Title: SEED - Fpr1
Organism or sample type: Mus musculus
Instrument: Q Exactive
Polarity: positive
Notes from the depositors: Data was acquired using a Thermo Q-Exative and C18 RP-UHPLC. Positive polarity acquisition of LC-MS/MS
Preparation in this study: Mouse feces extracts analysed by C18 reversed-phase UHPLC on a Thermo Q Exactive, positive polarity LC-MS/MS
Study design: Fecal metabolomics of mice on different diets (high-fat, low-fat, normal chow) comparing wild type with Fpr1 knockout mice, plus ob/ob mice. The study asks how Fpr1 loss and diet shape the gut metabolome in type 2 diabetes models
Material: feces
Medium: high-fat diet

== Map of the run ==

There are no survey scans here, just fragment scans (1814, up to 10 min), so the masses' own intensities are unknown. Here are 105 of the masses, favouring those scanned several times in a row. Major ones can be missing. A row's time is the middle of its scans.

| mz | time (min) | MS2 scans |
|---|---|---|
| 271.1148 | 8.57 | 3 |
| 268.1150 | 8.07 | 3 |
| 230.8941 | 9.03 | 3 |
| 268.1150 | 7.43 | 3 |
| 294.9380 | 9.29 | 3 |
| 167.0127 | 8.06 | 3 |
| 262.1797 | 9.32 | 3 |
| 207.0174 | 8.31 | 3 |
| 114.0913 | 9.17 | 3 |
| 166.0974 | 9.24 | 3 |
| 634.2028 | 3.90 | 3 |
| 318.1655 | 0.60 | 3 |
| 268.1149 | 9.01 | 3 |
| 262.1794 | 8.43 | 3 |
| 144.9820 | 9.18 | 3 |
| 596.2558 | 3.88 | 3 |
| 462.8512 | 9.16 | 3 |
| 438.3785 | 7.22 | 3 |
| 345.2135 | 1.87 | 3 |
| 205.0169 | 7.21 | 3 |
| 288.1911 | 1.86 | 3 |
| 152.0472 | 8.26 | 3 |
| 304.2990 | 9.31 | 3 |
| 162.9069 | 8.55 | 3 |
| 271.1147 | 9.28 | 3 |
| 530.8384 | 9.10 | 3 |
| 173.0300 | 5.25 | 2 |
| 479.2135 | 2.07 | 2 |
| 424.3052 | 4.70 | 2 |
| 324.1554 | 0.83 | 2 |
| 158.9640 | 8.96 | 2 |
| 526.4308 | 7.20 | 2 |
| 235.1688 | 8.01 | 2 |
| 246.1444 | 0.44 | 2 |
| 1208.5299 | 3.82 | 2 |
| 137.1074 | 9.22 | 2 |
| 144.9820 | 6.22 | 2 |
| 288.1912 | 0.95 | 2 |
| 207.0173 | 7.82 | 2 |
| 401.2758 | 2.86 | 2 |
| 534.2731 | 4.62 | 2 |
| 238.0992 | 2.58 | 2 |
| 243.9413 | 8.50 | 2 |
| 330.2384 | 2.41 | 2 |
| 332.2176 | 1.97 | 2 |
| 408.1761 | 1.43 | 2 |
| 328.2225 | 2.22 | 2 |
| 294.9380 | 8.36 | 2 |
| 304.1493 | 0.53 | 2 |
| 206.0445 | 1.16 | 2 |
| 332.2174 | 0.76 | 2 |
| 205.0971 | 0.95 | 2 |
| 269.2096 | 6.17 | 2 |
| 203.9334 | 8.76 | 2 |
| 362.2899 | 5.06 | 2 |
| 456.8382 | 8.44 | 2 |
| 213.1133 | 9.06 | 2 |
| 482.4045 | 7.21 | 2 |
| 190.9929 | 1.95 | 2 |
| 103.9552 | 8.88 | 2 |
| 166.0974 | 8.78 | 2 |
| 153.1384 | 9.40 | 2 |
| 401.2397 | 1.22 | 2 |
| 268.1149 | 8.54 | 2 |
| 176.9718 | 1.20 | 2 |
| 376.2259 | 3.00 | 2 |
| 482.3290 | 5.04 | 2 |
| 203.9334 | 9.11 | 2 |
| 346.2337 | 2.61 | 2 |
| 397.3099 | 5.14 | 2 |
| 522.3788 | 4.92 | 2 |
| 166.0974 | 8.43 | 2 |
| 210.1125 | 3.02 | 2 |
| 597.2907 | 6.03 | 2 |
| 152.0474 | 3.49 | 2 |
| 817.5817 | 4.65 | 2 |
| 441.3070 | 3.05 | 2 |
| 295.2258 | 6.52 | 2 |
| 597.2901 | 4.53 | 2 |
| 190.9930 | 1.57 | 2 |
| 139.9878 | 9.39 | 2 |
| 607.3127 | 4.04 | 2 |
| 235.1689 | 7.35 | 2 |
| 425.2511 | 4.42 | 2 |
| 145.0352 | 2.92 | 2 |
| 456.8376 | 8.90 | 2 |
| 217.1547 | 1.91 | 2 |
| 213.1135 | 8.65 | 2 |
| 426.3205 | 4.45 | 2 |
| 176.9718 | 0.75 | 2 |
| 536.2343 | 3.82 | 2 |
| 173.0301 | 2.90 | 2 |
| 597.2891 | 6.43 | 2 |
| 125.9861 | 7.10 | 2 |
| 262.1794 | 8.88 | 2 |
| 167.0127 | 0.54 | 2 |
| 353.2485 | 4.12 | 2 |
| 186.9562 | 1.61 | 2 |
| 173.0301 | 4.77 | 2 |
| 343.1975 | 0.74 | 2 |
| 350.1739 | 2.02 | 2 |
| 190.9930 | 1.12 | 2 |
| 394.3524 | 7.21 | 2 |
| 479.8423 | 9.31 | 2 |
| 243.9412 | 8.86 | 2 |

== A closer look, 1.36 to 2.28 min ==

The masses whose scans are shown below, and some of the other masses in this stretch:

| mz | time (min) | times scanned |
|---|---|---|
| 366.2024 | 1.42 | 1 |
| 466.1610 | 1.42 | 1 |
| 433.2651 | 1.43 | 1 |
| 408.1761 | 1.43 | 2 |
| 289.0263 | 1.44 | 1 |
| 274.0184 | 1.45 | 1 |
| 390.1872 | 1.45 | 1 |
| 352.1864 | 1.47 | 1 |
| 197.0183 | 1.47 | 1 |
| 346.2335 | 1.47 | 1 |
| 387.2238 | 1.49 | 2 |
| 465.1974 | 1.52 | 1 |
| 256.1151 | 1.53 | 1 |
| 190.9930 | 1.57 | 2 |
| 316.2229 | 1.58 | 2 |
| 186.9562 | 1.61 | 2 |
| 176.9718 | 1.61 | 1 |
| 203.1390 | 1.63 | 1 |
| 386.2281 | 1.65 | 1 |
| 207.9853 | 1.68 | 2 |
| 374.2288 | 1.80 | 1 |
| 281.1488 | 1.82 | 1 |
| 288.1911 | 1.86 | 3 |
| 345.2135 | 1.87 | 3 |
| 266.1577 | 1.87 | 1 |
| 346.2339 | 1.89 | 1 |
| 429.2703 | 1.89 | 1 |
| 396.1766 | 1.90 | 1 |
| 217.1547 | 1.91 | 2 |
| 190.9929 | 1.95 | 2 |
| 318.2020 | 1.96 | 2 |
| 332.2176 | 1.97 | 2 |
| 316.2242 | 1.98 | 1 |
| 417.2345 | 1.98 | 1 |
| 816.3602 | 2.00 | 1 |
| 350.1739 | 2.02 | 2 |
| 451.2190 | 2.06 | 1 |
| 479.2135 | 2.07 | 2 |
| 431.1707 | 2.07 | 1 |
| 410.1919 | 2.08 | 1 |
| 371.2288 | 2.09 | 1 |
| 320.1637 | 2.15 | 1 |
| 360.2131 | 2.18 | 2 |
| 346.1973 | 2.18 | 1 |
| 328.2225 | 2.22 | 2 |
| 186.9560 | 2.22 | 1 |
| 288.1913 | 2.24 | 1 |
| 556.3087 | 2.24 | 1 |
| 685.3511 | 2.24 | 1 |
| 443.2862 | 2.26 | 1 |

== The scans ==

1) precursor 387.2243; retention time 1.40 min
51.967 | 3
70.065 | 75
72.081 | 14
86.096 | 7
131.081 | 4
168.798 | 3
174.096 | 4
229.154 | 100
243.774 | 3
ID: C17H31N4O6+; most likely C17H30N4O6 as [M+H]+. No structure assigned. (p = 0.97). Likely class: Polypeptides.
Structure candidates for C17H30N4O6 [M+H]+, most likely first: 8% CCC(C)C(NC(=O)C1CCCN1C(=O)CNC(=O)C(N)C(C)O)C(=O)O (in silico) | 5% CC(C)CC(NC(=O)C1CCCN1C(=O)CNC(=O)C(N)C(C)O)C(=O)O (in silico) | 87% something else
Assigned peaks: 229.154 C11H21N2O3+ (loss of C6H10N2O3) | 86.096 C5H12N+ | 72.081 C4H10N+ | 70.065 C4H8N+

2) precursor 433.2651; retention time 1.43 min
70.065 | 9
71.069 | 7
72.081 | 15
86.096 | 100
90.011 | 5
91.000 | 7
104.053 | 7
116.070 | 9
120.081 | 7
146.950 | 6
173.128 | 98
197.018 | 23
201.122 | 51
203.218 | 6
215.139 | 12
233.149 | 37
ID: C19H37N4O7+; most likely C19H36N4O7 as [M+H]+. No structure assigned. (p = 0.96).
Assigned peaks: 233.149 C10H21N2O4+ | 215.139 C10H19N2O3+ | 173.128 C8H17N2O2+ | 120.081 C8H10N+ | 116.070 C5H10NO2+ | 86.096 C5H12N+ | 72.081 C4H10N+ | 70.065 C4H8N+

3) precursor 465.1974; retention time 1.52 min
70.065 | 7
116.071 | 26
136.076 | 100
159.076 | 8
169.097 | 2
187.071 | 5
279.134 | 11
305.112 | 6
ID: C21H29N4O8+; most likely C21H28N4O8 as [M+H]+. No structure assigned. (p = 0.99).
Assigned peaks: 305.112 C15H17N2O5+ (loss of C6H12N2O3) | 279.134 C14H19N2O4+ (loss of C7H10N2O4) | 187.071 C7H11N2O4+ | 159.076 C6H11N2O3+ | 136.076 C8H10NO+ | 116.071 C5H10NO2+ | 70.065 C4H8N+

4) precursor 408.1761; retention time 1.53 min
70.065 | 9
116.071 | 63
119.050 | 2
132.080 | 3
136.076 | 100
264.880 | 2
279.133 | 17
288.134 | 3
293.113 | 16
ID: C19H26N3O7+; most likely C19H25N3O7 as [M+H]+. No structure assigned. (p = 0.99). Likely class: Carboxylic acids and derivatives.
Structure candidates for C19H25N3O7 [M+H]+, most likely first: 13% NC(CCC(=O)NC(Cc1ccc(O)cc1)C(=O)N1CCCC1C(=O)O)C(=O)O (in silico) | 4% Tyr-Glu-Pro, NC(Cc1ccc(O)cc1)C(=O)NC(CCC(=O)O)C(=O)N1CCCC1C(=O)O | 83% something else
Assigned peaks: 293.113 C14H17N2O5+ (loss of C5H9NO2) | 279.133 C14H19N2O4+ (loss of C5H7NO3) | 136.076 C8H10NO+ | 116.071 C5H10NO2+ | 70.065 C4H8N+

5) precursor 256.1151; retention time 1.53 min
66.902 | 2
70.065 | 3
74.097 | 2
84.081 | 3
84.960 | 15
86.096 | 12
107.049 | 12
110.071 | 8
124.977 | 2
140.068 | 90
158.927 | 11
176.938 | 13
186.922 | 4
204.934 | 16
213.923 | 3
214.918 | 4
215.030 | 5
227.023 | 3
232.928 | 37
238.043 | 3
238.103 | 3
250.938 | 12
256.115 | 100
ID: C10H19NNaO5+; most likely C10H19NO5 as [M+Na]+. No structure assigned. (p = 0.91). Likely class: Carboxylic acids and derivatives. Another ion of the same compound would help confirm this.
Assigned peaks: 256.115 precursor | 140.068 C5H11NNaO2+ (loss of C5H8O3) | 107.049 C7H7O+ | 86.096 C5H12N+ (loss of C5H7NaO5)

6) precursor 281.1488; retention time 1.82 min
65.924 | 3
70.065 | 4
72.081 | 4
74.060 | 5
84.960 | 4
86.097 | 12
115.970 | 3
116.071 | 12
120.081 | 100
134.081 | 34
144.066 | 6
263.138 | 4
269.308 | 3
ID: C14H21N2O4+; most likely C14H20N2O4 as [M+H]+. No structure assigned. (p = 0.99). Likely class: Carboxylic acids and derivatives.
Structure candidates for C14H20N2O4 [M+H]+, most likely first: 21% COC(=O)C(NC(=O)C(N)Cc1ccccc1)C(C)O (in silico) | 79% something else
Assigned peaks: 263.138 C14H19N2O3+ (loss of H2O) | 144.066 C6H10NO3+ (loss of C8H11NO) | 134.081 C5H12NO3+ (loss of C9H9NO) | 120.081 C8H10N+ (loss of C6H11NO4) | 116.071 C5H10NO2+ (loss of C9H11NO2) | 86.097 C5H12N+ (loss of C9H9NO4) | 74.060 C3H8NO+ | 70.065 C4H8N+

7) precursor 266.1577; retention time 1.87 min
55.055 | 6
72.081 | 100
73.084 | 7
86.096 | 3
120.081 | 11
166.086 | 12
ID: [M+H]+ of C14H20N2O3; a weak lead is Valylphenylalanine, CC(C)C(N)C(=O)NC(Cc1ccccc1)C(=O)O or something close to it. (p = 0.69) Likely class: Carboxylic acids and derivatives. The selected precursor is its M+1 isotope peak.

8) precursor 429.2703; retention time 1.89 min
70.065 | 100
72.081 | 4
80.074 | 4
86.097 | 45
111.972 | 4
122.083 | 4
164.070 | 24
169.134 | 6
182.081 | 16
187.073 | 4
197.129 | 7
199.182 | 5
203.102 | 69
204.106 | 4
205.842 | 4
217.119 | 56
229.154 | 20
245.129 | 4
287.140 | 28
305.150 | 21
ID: C20H37N4O6+; most likely C20H36N4O6 as [M+H]+. No structure assigned. (p = 0.94). Likely class: Polypeptides.
Assigned peaks: 229.154 C11H21N2O3+ | 217.119 C9H17N2O4+ | 203.102 C8H15N2O4+ | 197.129 C10H17N2O2+ | 182.081 C9H12NO3+ | 169.134 C9H17N2O+ | 164.070 C9H10NO2+ | 86.097 C5H12N+ | 72.081 C4H10N+ | 70.065 C4H8N+

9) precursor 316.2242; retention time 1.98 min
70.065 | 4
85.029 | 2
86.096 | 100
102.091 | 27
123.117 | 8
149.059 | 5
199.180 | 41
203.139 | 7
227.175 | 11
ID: C15H30N3O4+; most likely C15H29N3O4 as [M+H]+. No structure assigned. (p = 0.99).
Assigned peaks: 227.175 C12H23N2O2+ (loss of C3H7NO2) | 203.139 C9H19N2O3+ (loss of C6H11NO) | 199.180 C11H23N2O+ (loss of C4H7NO3) | 149.059 C9H9O2+ | 123.117 C9H15+ (loss of C6H15N3O4) | 102.091 C5H12NO+ | 86.096 C5H12N+

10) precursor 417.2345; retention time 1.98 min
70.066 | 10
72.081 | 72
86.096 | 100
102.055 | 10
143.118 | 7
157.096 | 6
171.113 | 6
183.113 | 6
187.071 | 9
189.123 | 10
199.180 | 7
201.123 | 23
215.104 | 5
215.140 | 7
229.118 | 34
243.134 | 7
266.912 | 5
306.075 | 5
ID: C18H33N4O7+; most likely C18H32N4O7 as [M+H]+. No structure assigned. (p = 0.97). Likely class: Polypeptides.
Assigned peaks: 243.134 C11H19N2O4+ (loss of C7H14N2O3) | 229.118 C10H17N2O4+ (loss of C8H16N2O3) | 215.140 C10H19N2O3+ | 215.104 C9H15N2O4+ | 201.123 C9H17N2O3+ | 199.180 C11H23N2O+ | 189.123 C8H17N2O3+ | 187.071 C7H11N2O4+ | 183.113 C9H15N2O2+ | 171.113 C8H15N2O2+ | 157.096 C7H13N2O2+ | 143.118 C7H15N2O+ | 102.055 C4H8NO2+ | 86.096 C5H12N+ | 72.081 C4H10N+ | 70.066 C4H8N+

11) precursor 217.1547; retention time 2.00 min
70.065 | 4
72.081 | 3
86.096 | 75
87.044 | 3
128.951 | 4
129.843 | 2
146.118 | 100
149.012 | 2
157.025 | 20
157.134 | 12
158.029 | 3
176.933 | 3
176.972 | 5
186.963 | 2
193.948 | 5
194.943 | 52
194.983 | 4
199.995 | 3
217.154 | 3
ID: C10H21N2O3+; most likely C10H20N2O3 as [M+H]+. No structure assigned. (p = 0.95). Likely class: Carboxylic acids and derivatives.
Assigned peaks: 217.154 precursor | 157.134 C8H17N2O+ (loss of C2H4O2) | 146.118 C7H16NO2+ (loss of C3H5NO) | 86.096 C5H12N+ (loss of C5H9NO3)

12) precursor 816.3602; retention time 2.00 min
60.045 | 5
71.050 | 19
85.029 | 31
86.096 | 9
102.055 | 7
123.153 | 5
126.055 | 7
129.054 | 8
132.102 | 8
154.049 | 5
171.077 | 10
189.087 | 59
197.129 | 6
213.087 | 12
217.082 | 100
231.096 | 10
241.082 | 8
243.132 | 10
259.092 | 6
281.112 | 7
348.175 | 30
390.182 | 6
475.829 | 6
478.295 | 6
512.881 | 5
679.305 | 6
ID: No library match. Formula: undetermined. Small ions: 171.077 C7H11N2O3+, 132.102 C6H14NO2+, 126.055 C6H8NO2+, 102.055 C4H8NO2+, 86.096 C5H12N+, 85.029 C4H5O2+, 71.050 C4H7O+.

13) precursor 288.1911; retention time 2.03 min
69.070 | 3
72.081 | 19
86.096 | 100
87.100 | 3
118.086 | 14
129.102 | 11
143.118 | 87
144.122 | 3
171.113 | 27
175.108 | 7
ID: C13H26N3O4+; most likely C13H25N3O4 as [M+H]+. No structure assigned. (p = 1.00).
Structure candidates for C13H25N3O4 [M+H]+, most likely first: 23% Gly-Ile-Val, CCC(C)C(NC(=O)CN)C(=O)NC(C(=O)O)C(C)C | 7% Gly-Leu-Val, CC(C)CC(NC(=O)CN)C(=O)NC(C(=O)O)C(C)C | 70% something else
Assigned peaks: 175.108 C7H15N2O3+ (loss of C6H11NO) | 171.113 C8H15N2O2+ (loss of C5H11NO2) | 143.118 C7H15N2O+ (loss of C6H11NO3) | 129.102 C6H13N2O+ (loss of C7H13NO3) | 118.086 C5H12NO2+ (loss of C8H14N2O2) | 86.096 C5H12N+ | 72.081 C4H10N+

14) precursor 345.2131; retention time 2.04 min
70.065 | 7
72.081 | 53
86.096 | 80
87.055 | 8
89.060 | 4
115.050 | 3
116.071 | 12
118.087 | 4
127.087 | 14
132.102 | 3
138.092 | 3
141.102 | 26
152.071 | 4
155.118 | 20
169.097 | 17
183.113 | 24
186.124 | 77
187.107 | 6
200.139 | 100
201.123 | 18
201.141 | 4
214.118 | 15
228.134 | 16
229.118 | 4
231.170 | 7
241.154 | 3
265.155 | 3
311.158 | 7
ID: C15H29N4O5+; most likely C15H28N4O5 as [M+H]+. No structure assigned. (p = 1.00).
Assigned peaks: 231.170 C11H23N2O3+ (loss of C4H6N2O2) | 228.134 C10H18N3O3+ (loss of C5H11NO2) | 214.118 C9H16N3O3+ (loss of C6H13NO2) | 201.123 C9H17N2O3+ (loss of C6H12N2O2) | 200.139 C9H18N3O2+ (loss of C6H11NO3) | 187.107 C8H15N2O3+ (loss of C7H14N2O2) | 186.124 C8H16N3O2+ (loss of C7H13NO3) | 183.113 C9H15N2O2+ (loss of C6H14N2O3) | 169.097 C8H13N2O2+ (loss of C7H16N2O3) | 155.118 C8H15N2O+ (loss of C7H14N2O4) | 141.102 C7H13N2O+ | 127.087 C6H11N2O+ | 116.071 C5H10NO2+ | 89.060 C4H9O2+ | 87.055 C3H7N2O+ | 86.096 C5H12N+ | 72.081 C4H10N+ | 70.065 C4H8N+

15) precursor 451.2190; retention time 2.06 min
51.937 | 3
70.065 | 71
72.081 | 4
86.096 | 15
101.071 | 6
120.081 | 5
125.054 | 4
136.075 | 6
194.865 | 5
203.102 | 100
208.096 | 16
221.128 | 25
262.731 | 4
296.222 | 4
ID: C21H31N4O7+; most likely C21H30N4O7 as [M+H]+. No structure assigned. (p = 0.98). Likely class: Polypeptides.
Structure candidates for C21H30N4O7 [M+H]+, most likely first: 17% CC(O)C(N)C(=O)NC(Cc1ccccc1)C(=O)N1CCCC1C(=O)NC(CO)C(=O)O (in silico) | 83% something else
Assigned peaks: 221.128 C12H17N2O2+ | 208.096 C11H14NO3+ | 203.102 C8H15N2O4+ | 136.075 C8H10NO+ | 120.081 C8H10N+ | 101.071 C4H9N2O+ | 86.096 C5H12N+ | 72.081 C4H10N+ | 70.065 C4H8N+

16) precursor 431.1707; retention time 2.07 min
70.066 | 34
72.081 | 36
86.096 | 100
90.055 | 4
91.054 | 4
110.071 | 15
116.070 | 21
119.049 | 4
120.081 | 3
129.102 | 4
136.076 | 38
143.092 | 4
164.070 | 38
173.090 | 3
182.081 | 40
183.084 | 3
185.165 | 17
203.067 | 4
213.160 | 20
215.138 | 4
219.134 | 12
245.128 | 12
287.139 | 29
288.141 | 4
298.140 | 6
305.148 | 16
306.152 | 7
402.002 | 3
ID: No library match. Formula: undetermined. Small ions: 136.076 C8H10NO+, 116.070 C5H10NO2+, 110.071 C5H8N3+, 86.096 C5H12N+, 72.081 C4H10N+, 70.066 C4H8N+.

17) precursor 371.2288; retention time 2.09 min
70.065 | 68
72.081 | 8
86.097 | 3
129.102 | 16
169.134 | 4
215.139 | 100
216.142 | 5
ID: C17H31N4O5+; most likely C17H30N4O5 as [M+H]+. No structure assigned. (p = 1.00). Likely class: Polypeptides.
Structure candidates for C17H30N4O5 [M+H]+, most likely first: 21% CC(C)C(NC(=O)C1CCCN1C(=O)C(NC(=O)CN)C(C)C)C(=O)O (in silico) | 79% something else
Assigned peaks: 215.139 C10H19N2O3+ (loss of C7H12N2O2) | 129.102 C6H13N2O+ | 72.081 C4H10N+ | 70.065 C4H8N+

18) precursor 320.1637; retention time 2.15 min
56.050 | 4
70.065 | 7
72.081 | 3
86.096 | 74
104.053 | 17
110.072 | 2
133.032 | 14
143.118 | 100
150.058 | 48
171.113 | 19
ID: C13H26N3O4S+; most likely C13H25N3O4S as [M+H]+. No structure assigned. (p = 0.97).
Structure candidates for C13H25N3O4S [M+H]+, most likely first: 18% Gly-Ile-Met, CCC(C)C(NC(=O)CN)C(=O)NC(CCSC)C(=O)O | 82% something else
Assigned peaks: 171.113 C8H15N2O2+ (loss of C5H11NO2S) | 150.058 C5H12NO2S+ (loss of C8H14N2O2) | 143.118 C7H15N2O+ (loss of C6H11NO3S) | 133.032 C5H9O2S+ (loss of C8H17N3O2) | 104.053 C4H10NS+ | 86.096 C5H12N+ | 70.065 C4H8N+ | 56.050 C3H6N+

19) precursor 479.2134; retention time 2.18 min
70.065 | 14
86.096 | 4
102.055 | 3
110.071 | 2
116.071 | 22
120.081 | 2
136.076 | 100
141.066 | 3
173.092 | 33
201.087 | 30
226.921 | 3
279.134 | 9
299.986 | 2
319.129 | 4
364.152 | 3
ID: C22H31N4O8+; most likely C22H30N4O8 as [M+H]+. No structure assigned. (p = 0.99).
Assigned peaks: 319.129 C16H19N2O5+ (loss of C6H12N2O3) | 279.134 C14H19N2O4+ | 201.087 C8H13N2O4+ | 173.092 C7H13N2O3+ | 136.076 C8H10NO+ | 116.071 C5H10NO2+ | 70.065 C4H8N+

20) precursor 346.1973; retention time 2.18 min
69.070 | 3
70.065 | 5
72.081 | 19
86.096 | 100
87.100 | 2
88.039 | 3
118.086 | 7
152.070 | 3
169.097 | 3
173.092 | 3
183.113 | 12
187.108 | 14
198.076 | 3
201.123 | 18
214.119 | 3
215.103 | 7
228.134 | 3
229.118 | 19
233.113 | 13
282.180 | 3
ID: C15H28N3O6+; most likely C15H27N3O6 as [M+H]+. No structure assigned. (p = 0.99). Likely class: Polypeptides.
Structure candidates for C15H27N3O6 [M+H]+, most likely first: 48% Ile-Asp-Val, CCC(C)C(N)C(=O)NC(CC(=O)O)C(=O)NC(C(=O)O)C(C)C | 17% Leu-Asp-Val, CC(C)CC(N)C(=O)NC(CC(=O)O)C(=O)NC(C(=O)O)C(C)C | 35% something else
Assigned peaks: 233.113 C9H17N2O5+ (loss of C6H11NO) | 229.118 C10H17N2O4+ (loss of C5H11NO2) | 215.103 C9H15N2O4+ (loss of C6H13NO2) | 201.123 C9H17N2O3+ (loss of C6H11NO3) | 187.108 C8H15N2O3+ (loss of C7H13NO3) | 183.113 C9H15N2O2+ (loss of C6H13NO4) | 118.086 C5H12NO2+ | 86.096 C5H12N+ | 72.081 C4H10N+ | 70.065 C4H8N+

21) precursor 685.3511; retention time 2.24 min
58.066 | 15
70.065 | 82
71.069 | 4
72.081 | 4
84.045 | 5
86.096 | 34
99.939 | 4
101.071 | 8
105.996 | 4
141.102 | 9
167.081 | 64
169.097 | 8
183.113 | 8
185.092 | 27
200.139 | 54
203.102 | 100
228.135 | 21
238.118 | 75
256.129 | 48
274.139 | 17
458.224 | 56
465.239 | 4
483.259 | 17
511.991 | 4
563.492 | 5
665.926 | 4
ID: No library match. Formula: undetermined. Small ions: 169.097 C8H13N2O2+, 167.081 C8H11N2O2+, 141.102 C7H13N2O+, 101.071 C4H9N2O+, 86.096 C5H12N+, 70.065 C4H8N+, 58.066 C3H8N+.

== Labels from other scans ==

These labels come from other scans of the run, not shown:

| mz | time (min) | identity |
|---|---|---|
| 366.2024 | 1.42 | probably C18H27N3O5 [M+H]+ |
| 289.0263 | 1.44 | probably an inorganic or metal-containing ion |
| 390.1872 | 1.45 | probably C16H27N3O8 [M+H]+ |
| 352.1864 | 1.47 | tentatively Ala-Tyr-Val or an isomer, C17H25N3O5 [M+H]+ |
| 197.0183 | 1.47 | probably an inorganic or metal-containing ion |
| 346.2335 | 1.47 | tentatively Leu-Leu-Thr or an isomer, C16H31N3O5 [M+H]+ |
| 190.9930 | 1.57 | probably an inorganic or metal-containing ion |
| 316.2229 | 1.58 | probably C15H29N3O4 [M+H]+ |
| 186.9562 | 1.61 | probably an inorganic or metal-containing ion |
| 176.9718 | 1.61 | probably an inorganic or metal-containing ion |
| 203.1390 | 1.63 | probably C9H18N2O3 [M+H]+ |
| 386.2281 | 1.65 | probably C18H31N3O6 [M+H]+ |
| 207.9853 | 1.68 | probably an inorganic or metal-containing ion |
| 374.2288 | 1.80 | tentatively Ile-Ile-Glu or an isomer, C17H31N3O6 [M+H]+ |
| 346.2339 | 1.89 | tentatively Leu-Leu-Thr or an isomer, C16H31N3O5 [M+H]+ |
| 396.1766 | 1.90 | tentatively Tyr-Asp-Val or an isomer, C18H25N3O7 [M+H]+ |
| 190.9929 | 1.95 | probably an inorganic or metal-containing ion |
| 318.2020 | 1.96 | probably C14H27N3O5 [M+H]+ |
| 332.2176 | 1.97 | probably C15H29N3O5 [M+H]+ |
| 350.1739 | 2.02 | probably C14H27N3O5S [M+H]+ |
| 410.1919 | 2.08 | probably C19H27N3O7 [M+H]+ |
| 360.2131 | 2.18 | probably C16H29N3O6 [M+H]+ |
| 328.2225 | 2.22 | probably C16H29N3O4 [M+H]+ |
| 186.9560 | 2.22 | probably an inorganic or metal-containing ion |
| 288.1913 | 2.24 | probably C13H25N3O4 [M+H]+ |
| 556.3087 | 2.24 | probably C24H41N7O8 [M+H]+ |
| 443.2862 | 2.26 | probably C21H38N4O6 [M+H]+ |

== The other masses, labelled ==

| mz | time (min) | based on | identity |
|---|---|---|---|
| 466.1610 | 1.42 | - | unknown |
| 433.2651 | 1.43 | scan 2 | probably C19H36N4O7 [M+H]+ |
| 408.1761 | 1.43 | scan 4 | probably C19H25N3O7 [M+H]+ |
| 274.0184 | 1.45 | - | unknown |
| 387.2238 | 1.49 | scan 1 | probably C17H30N4O6 [M+H]+ |
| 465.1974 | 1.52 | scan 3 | probably C21H28N4O8 [M+H]+ |
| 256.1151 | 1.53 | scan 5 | probably C10H19NO5 [M+Na]+ |
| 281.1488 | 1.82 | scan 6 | probably C14H20N2O4 [M+H]+ |
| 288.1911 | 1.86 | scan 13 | probably C13H25N3O4 [M+H]+ |
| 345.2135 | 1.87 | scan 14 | probably C15H28N4O5 [M+H]+ |
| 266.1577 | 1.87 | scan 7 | perhaps an isotope peak of C14H21N2O3+ |
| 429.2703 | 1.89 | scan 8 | probably C20H36N4O6 [M+H]+ |
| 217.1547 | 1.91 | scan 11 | probably C10H20N2O3 [M+H]+ |
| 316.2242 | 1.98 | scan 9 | probably C15H29N3O4 [M+H]+ |
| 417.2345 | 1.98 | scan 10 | probably C18H32N4O7 [M+H]+ |
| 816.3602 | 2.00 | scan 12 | unknown |
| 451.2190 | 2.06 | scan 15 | probably C21H30N4O7 [M+H]+ |
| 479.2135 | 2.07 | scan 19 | probably C22H30N4O8 [M+H]+ |
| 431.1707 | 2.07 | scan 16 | unknown |
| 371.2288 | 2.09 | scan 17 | probably C17H30N4O5 [M+H]+ |
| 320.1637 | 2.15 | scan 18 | probably C13H25N3O4S [M+H]+ |
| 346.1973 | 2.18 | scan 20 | probably C15H27N3O6 [M+H]+ |
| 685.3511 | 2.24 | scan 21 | unknown |